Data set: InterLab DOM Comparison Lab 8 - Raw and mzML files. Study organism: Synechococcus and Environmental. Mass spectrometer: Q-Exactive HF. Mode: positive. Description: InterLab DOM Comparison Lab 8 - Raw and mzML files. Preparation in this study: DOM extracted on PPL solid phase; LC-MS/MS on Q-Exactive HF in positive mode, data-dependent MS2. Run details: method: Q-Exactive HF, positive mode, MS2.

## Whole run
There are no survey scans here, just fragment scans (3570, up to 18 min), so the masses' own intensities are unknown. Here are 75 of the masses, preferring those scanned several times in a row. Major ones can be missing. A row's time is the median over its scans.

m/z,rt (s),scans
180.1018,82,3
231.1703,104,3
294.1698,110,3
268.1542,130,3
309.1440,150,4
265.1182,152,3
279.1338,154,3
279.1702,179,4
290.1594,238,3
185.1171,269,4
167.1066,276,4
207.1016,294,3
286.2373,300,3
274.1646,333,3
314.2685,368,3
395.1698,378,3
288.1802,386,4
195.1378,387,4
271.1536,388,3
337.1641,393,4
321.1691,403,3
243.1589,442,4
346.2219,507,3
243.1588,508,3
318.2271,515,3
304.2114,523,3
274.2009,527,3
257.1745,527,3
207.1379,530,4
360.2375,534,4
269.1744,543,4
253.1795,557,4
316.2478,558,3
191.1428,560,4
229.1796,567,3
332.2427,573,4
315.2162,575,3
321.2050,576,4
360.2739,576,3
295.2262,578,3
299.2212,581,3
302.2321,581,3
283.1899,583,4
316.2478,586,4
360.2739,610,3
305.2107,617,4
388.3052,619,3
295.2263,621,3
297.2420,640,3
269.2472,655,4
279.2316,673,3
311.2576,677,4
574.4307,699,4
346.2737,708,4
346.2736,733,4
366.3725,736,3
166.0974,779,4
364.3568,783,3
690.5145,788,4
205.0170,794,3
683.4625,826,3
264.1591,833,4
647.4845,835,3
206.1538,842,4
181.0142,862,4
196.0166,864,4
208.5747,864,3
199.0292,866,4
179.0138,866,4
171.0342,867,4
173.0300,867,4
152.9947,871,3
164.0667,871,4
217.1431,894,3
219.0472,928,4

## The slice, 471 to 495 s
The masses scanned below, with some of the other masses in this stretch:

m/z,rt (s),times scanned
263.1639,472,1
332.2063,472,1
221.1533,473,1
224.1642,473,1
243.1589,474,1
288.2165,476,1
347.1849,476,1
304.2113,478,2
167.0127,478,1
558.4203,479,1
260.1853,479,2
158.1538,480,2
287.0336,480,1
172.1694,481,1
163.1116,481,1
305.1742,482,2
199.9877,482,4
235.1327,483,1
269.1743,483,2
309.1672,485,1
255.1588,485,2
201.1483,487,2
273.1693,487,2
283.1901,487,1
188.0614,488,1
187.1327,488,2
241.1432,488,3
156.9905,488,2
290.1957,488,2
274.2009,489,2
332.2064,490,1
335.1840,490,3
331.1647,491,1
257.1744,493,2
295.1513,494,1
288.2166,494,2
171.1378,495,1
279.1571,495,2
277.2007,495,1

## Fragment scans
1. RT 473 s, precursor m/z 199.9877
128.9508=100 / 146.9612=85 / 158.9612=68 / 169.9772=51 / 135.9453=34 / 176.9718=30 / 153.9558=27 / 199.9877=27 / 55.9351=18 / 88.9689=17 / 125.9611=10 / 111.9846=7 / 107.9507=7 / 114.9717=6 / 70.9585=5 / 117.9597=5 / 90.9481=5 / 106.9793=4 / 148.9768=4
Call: Reads as inorganic or metal-containing ion.

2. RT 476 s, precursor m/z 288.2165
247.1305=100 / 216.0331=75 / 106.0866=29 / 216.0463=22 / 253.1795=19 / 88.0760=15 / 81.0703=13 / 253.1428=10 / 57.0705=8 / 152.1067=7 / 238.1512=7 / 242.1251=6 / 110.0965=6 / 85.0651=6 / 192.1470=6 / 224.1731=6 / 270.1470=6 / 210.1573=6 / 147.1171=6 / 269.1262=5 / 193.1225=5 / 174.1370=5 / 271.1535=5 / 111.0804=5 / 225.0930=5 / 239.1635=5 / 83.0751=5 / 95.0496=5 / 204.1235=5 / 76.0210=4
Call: Tentative composition C15H30NO4+. This scan alone may not settle the call.

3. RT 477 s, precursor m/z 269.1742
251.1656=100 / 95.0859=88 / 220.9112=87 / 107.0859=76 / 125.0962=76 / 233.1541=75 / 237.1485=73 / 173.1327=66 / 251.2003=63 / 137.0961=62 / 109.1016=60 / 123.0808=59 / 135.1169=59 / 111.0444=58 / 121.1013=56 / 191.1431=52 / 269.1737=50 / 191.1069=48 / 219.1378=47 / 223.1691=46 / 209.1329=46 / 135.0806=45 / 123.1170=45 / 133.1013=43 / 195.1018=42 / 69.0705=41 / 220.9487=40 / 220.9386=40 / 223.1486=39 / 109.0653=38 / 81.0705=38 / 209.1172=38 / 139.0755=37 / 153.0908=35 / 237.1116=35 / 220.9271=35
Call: C15H25O4+; most likely C15H24O4 as [M+H]+. No structure assigned.
Peaks: 69.0705 C5H9+; 81.0705 C6H9+ loss of C9H16O4; 95.0859 C7H11+ loss of C8H14O4; 107.0859 C8H11+ loss of C7H14O4; 109.0653 C7H9O+ loss of C8H16O3; 109.1016 C8H13+ loss of C7H12O4; 111.0444 C6H7O2+ loss of C9H18O2; 121.1013 C9H13+ loss of C6H12O4; 123.0808 C8H11O+ loss of C7H14O3; 123.1170 C9H15+ loss of C6H10O4; 125.0962 C8H13O+ loss of C7H12O3; 133.1013 C10H13+ loss of C5H12O4; 135.0806 C9H11O+ loss of C6H14O3; 135.1169 C10H15+ loss of C5H10O4; 137.0961 C9H13O+ loss of C6H12O3; 139.0755 C8H11O2+ loss of C7H14O2; 153.0908 C9H13O2+ loss of C6H12O2; 173.1327 C13H17+; 191.1069 C12H15O2+; 191.1431 C13H19O+ loss of C2H6O3; 195.1018 C11H15O3+ loss of C4H10O; 209.1172 C12H17O3+ loss of C3H8O; 219.1378 C14H19O2+; 223.1691 C14H23O2+ loss of CH2O2; 233.1541 C15H21O2+ loss of 2 H2O; 237.1485 C14H21O3+ loss of CH4O; 269.1737 C15H25O4+ precursor

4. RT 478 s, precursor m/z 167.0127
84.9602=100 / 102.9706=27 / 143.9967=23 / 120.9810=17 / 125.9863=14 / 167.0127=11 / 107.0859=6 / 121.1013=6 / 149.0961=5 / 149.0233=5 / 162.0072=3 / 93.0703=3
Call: Reads as inorganic or metal-containing ion.

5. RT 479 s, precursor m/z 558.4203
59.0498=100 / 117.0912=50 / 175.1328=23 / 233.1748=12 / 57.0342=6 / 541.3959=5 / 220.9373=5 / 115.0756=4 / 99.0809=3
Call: Likely PPG (9), CC(O)COC(C)COC(C)COC(C)COC(C)COC(C)COC(C)COC(C)COC(C)CO (C27H56O10, [M+NH4]+). Class: Organooxygen compounds.
Peaks: 57.0342 C3H5O+; 59.0498 C3H7O+; 117.0912 C6H13O2+; 175.1328 C9H19O3+; 233.1748 C12H25O4+; 541.3959 C27H57O10+ loss of NH3
Structure candidates for C27H56O10 [M+NH4]+, most likely first: 0.85 PPG (9), CC(O)COC(C)COC(C)COC(C)COC(C)COC(C)COC(C)COC(C)COC(C)CO; 0.15 not listed

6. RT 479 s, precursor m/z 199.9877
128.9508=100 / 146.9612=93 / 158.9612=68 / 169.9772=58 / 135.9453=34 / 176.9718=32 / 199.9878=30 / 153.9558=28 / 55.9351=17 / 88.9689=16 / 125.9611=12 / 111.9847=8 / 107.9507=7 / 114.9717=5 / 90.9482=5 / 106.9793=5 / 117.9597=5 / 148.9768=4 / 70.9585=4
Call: Reads as inorganic or metal-containing ion.

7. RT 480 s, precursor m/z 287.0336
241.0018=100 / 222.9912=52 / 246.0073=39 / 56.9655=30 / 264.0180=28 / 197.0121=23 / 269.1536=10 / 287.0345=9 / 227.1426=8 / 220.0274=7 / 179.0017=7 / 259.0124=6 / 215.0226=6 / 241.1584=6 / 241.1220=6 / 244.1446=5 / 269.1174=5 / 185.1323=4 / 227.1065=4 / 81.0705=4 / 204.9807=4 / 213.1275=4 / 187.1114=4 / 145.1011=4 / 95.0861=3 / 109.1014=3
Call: Reads as metal adduct ion.

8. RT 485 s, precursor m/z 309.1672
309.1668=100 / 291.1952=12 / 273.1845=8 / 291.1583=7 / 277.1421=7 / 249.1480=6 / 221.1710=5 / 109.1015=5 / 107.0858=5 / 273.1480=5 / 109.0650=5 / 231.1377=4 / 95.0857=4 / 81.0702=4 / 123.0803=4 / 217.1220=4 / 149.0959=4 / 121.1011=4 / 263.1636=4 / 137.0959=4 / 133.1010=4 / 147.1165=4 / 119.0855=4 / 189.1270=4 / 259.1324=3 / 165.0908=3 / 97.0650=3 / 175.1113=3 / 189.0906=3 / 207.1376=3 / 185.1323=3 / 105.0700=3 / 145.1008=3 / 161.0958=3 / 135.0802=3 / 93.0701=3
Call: C15H26NaO5+; most likely C15H26O5 as [M+Na]+. No structure assigned. This ion alone may not settle the call.
Peaks: 81.0702 C6H9+; 93.0701 C7H9+; 95.0857 C7H11+; 97.0650 C6H9O+; 105.0700 C8H9+; 107.0858 C8H11+; 109.0650 C7H9O+; 109.1015 C8H13+; 119.0855 C9H11+; 121.1011 C9H13+ loss of C6H13NaO5; 123.0803 C8H11O+ loss of C7H15NaO4; 133.1010 C10H13+; 135.0802 C9H11O+; 137.0959 C9H13O+ loss of C6H13NaO4; 145.1008 C11H13+; 147.1165 C11H15+; 149.0959 C10H13O+; 161.0958 C11H13O+; 165.0908 C10H13O2+; 175.1113 C12H15O+; 185.1323 C14H17+; 189.0906 C12H13O2+; 189.1270 C13H17O+; 207.1376 C13H19O2+; 217.1220 C14H17O2+; 231.1377 C15H19O2+; 249.1480 C15H21O3+; 277.1421 C14H22NaO4+ loss of CH4O; 309.1668 C15H26NaO5+ precursor

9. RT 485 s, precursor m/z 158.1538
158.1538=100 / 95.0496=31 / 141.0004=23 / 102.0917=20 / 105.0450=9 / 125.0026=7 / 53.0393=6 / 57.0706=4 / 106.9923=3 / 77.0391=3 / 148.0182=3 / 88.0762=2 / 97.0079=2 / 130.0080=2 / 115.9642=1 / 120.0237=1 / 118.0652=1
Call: C9H20NO+; most likely C9H19NO as [M+H]+. No structure assigned.

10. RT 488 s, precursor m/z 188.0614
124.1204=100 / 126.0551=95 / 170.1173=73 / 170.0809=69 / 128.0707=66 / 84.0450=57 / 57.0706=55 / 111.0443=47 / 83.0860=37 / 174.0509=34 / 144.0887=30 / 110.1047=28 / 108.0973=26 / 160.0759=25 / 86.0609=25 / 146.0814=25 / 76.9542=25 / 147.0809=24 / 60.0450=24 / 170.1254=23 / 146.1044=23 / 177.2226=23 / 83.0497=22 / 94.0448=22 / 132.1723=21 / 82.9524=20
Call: By mass alone: 128.0707 C6H10NO2+, 126.0551 C6H8NO2+, 111.0443 C6H7O2+.

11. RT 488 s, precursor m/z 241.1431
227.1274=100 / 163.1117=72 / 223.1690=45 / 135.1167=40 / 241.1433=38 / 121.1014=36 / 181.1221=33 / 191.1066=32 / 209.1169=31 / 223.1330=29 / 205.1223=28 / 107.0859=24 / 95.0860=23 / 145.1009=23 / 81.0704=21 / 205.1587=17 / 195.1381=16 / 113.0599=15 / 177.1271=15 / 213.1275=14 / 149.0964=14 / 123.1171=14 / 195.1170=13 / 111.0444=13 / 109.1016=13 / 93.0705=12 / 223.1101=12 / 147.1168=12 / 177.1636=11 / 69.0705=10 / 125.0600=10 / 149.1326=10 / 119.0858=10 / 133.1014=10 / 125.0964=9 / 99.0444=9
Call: C13H21O4+; most likely C13H20O4 as [M+H]+. No structure assigned.
Peaks: 69.0705 C5H9+ loss of C8H12O4; 81.0704 C6H9+ loss of C7H12O4; 93.0705 C7H9+ loss of C6H12O4; 95.0860 C7H11+ loss of C6H10O4; 99.0444 C5H7O2+ loss of C8H14O2; 107.0859 C8H11+ loss of C5H10O4; 109.1016 C8H13+ loss of C5H8O4; 111.0444 C6H7O2+ loss of C7H14O2; 113.0599 C6H9O2+ loss of C7H12O2; 119.0858 C9H11+ loss of C4H10O4; 121.1014 C9H13+ loss of C4H8O4; 123.1171 C9H15+ loss of C4H6O4; 125.0600 C7H9O2+ loss of C6H12O2; 125.0964 C8H13O+ loss of C5H8O3; 133.1014 C10H13+ loss of C3H8O4; 135.1167 C10H15+ loss of C3H6O4; 145.1009 C11H13+; 147.1168 C11H15+ loss of C2H6O4; 149.0964 C10H13O+ loss of C3H8O3; 149.1326 C11H17+ loss of C2H4O4; 163.1117 C11H15O+ loss of C2H6O3; 177.1271 C12H17O+ loss of CH2O2 + H2O; 181.1221 C11H17O2+ loss of C2H4O2; 191.1066 C12H15O2+; 195.1381 C12H19O2+ loss of CH2O2; 205.1223 C13H17O2+ loss of 2 H2O; 209.1169 C12H17O3+ loss of CH4O; 223.1330 C13H19O3+ loss of H2O; 227.1274 C12H19O4+ loss of CH2; 241.1433 C13H21O4+ precursor

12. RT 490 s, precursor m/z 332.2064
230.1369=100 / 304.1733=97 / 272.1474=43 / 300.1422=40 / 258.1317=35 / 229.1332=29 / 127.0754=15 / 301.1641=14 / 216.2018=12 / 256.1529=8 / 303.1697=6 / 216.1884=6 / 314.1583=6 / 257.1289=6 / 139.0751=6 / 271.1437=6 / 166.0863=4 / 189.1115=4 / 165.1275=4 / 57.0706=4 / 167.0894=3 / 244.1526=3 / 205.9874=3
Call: Neutral losses: CH5N to 301.1641. By mass alone: 127.0754 C7H11O2+.

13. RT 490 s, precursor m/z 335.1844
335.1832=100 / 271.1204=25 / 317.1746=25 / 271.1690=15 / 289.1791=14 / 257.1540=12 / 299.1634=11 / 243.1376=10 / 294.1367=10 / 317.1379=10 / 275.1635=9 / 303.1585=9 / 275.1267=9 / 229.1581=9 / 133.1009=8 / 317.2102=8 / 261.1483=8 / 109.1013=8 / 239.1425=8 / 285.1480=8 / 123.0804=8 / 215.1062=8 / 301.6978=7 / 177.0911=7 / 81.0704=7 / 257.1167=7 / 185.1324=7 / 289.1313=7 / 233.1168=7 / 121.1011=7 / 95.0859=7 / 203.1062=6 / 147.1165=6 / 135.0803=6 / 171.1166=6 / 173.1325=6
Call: Neutral losses: H2O to 317.1746, 2 H2O to 299.1634, CH2O2 to 289.1791, CH2O2 + H2O to 271.1690. By mass alone: 173.1325 C13H17+, 171.1166 C13H15+, 135.0803 C9H11O+, 133.1009 C10H13+, 123.0804 C8H11O+, 121.1011 C9H13+, 109.1013 C8H13+, 95.0859 C7H11+, 81.0704 C6H9+.

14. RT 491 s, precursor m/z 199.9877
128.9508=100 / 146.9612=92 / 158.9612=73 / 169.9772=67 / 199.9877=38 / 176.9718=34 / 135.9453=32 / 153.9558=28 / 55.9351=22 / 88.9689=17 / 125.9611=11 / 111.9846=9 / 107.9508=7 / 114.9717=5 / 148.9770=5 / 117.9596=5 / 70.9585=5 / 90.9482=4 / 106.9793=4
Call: Reads as inorganic or metal-containing ion.

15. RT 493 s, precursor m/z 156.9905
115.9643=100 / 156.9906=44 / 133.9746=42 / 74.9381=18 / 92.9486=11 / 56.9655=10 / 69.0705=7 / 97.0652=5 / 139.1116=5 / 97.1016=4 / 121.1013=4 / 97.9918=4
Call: Reads as inorganic or metal-containing ion.

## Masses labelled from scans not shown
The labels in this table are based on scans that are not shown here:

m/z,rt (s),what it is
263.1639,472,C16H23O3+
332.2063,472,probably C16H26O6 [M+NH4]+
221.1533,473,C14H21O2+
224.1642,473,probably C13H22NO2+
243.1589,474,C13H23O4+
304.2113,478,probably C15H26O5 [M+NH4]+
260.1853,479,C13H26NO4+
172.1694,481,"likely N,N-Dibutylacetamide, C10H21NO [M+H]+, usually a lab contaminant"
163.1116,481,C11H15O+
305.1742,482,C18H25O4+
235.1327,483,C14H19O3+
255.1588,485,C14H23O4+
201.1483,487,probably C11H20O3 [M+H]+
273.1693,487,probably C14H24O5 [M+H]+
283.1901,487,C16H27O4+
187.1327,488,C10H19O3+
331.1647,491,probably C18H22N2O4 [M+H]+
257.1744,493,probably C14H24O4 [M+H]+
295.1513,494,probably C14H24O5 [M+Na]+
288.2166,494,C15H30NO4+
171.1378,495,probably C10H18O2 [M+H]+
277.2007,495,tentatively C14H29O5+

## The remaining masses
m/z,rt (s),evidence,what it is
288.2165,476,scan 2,tentatively C15H30NO4+
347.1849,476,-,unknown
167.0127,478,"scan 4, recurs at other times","probably an inorganic or metal-containing ion (perhaps background, or a peak's tail)"
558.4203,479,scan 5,"likely PPG (9), C27H56O10 [M+NH4]+, usually a lab contaminant"
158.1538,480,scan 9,probably C9H19NO [M+H]+
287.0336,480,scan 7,probably a metal adduct ion
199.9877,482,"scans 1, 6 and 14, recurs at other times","probably an inorganic or metal-containing ion (perhaps background, or a peak's tail)"
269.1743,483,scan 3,probably C15H24O4 [M+H]+
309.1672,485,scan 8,probably C15H26O5 [M+Na]+
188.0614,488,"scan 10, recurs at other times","unknown (perhaps background, or a peak's tail)"
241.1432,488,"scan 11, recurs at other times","probably C13H20O4 [M+H]+ (perhaps background, or a peak's tail)"
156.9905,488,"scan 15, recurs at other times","probably an inorganic or metal-containing ion (perhaps background, or a peak's tail)"
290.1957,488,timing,probably [M+NH4]+ of the molecule that gives 273.1693 (C14H24O5)
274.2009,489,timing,probably [M+NH4]+ of the molecule that gives 257.1744 (C14H24O4)
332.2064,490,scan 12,unknown
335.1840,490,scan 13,unknown
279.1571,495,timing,probably [M+Na]+ of the molecule that gives 257.1744 (C14H24O4)

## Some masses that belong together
- At 487 s, 2 masses probably come from one molecule, C14H24O5: 273.1693 [M+H]+ and 290.1957 [M+NH4]+.
- At 493 s, 3 masses probably come from one molecule, C14H24O4: 257.1744 [M+H]+, 279.1571 [M+Na]+ and 274.2009 [M+NH4]+.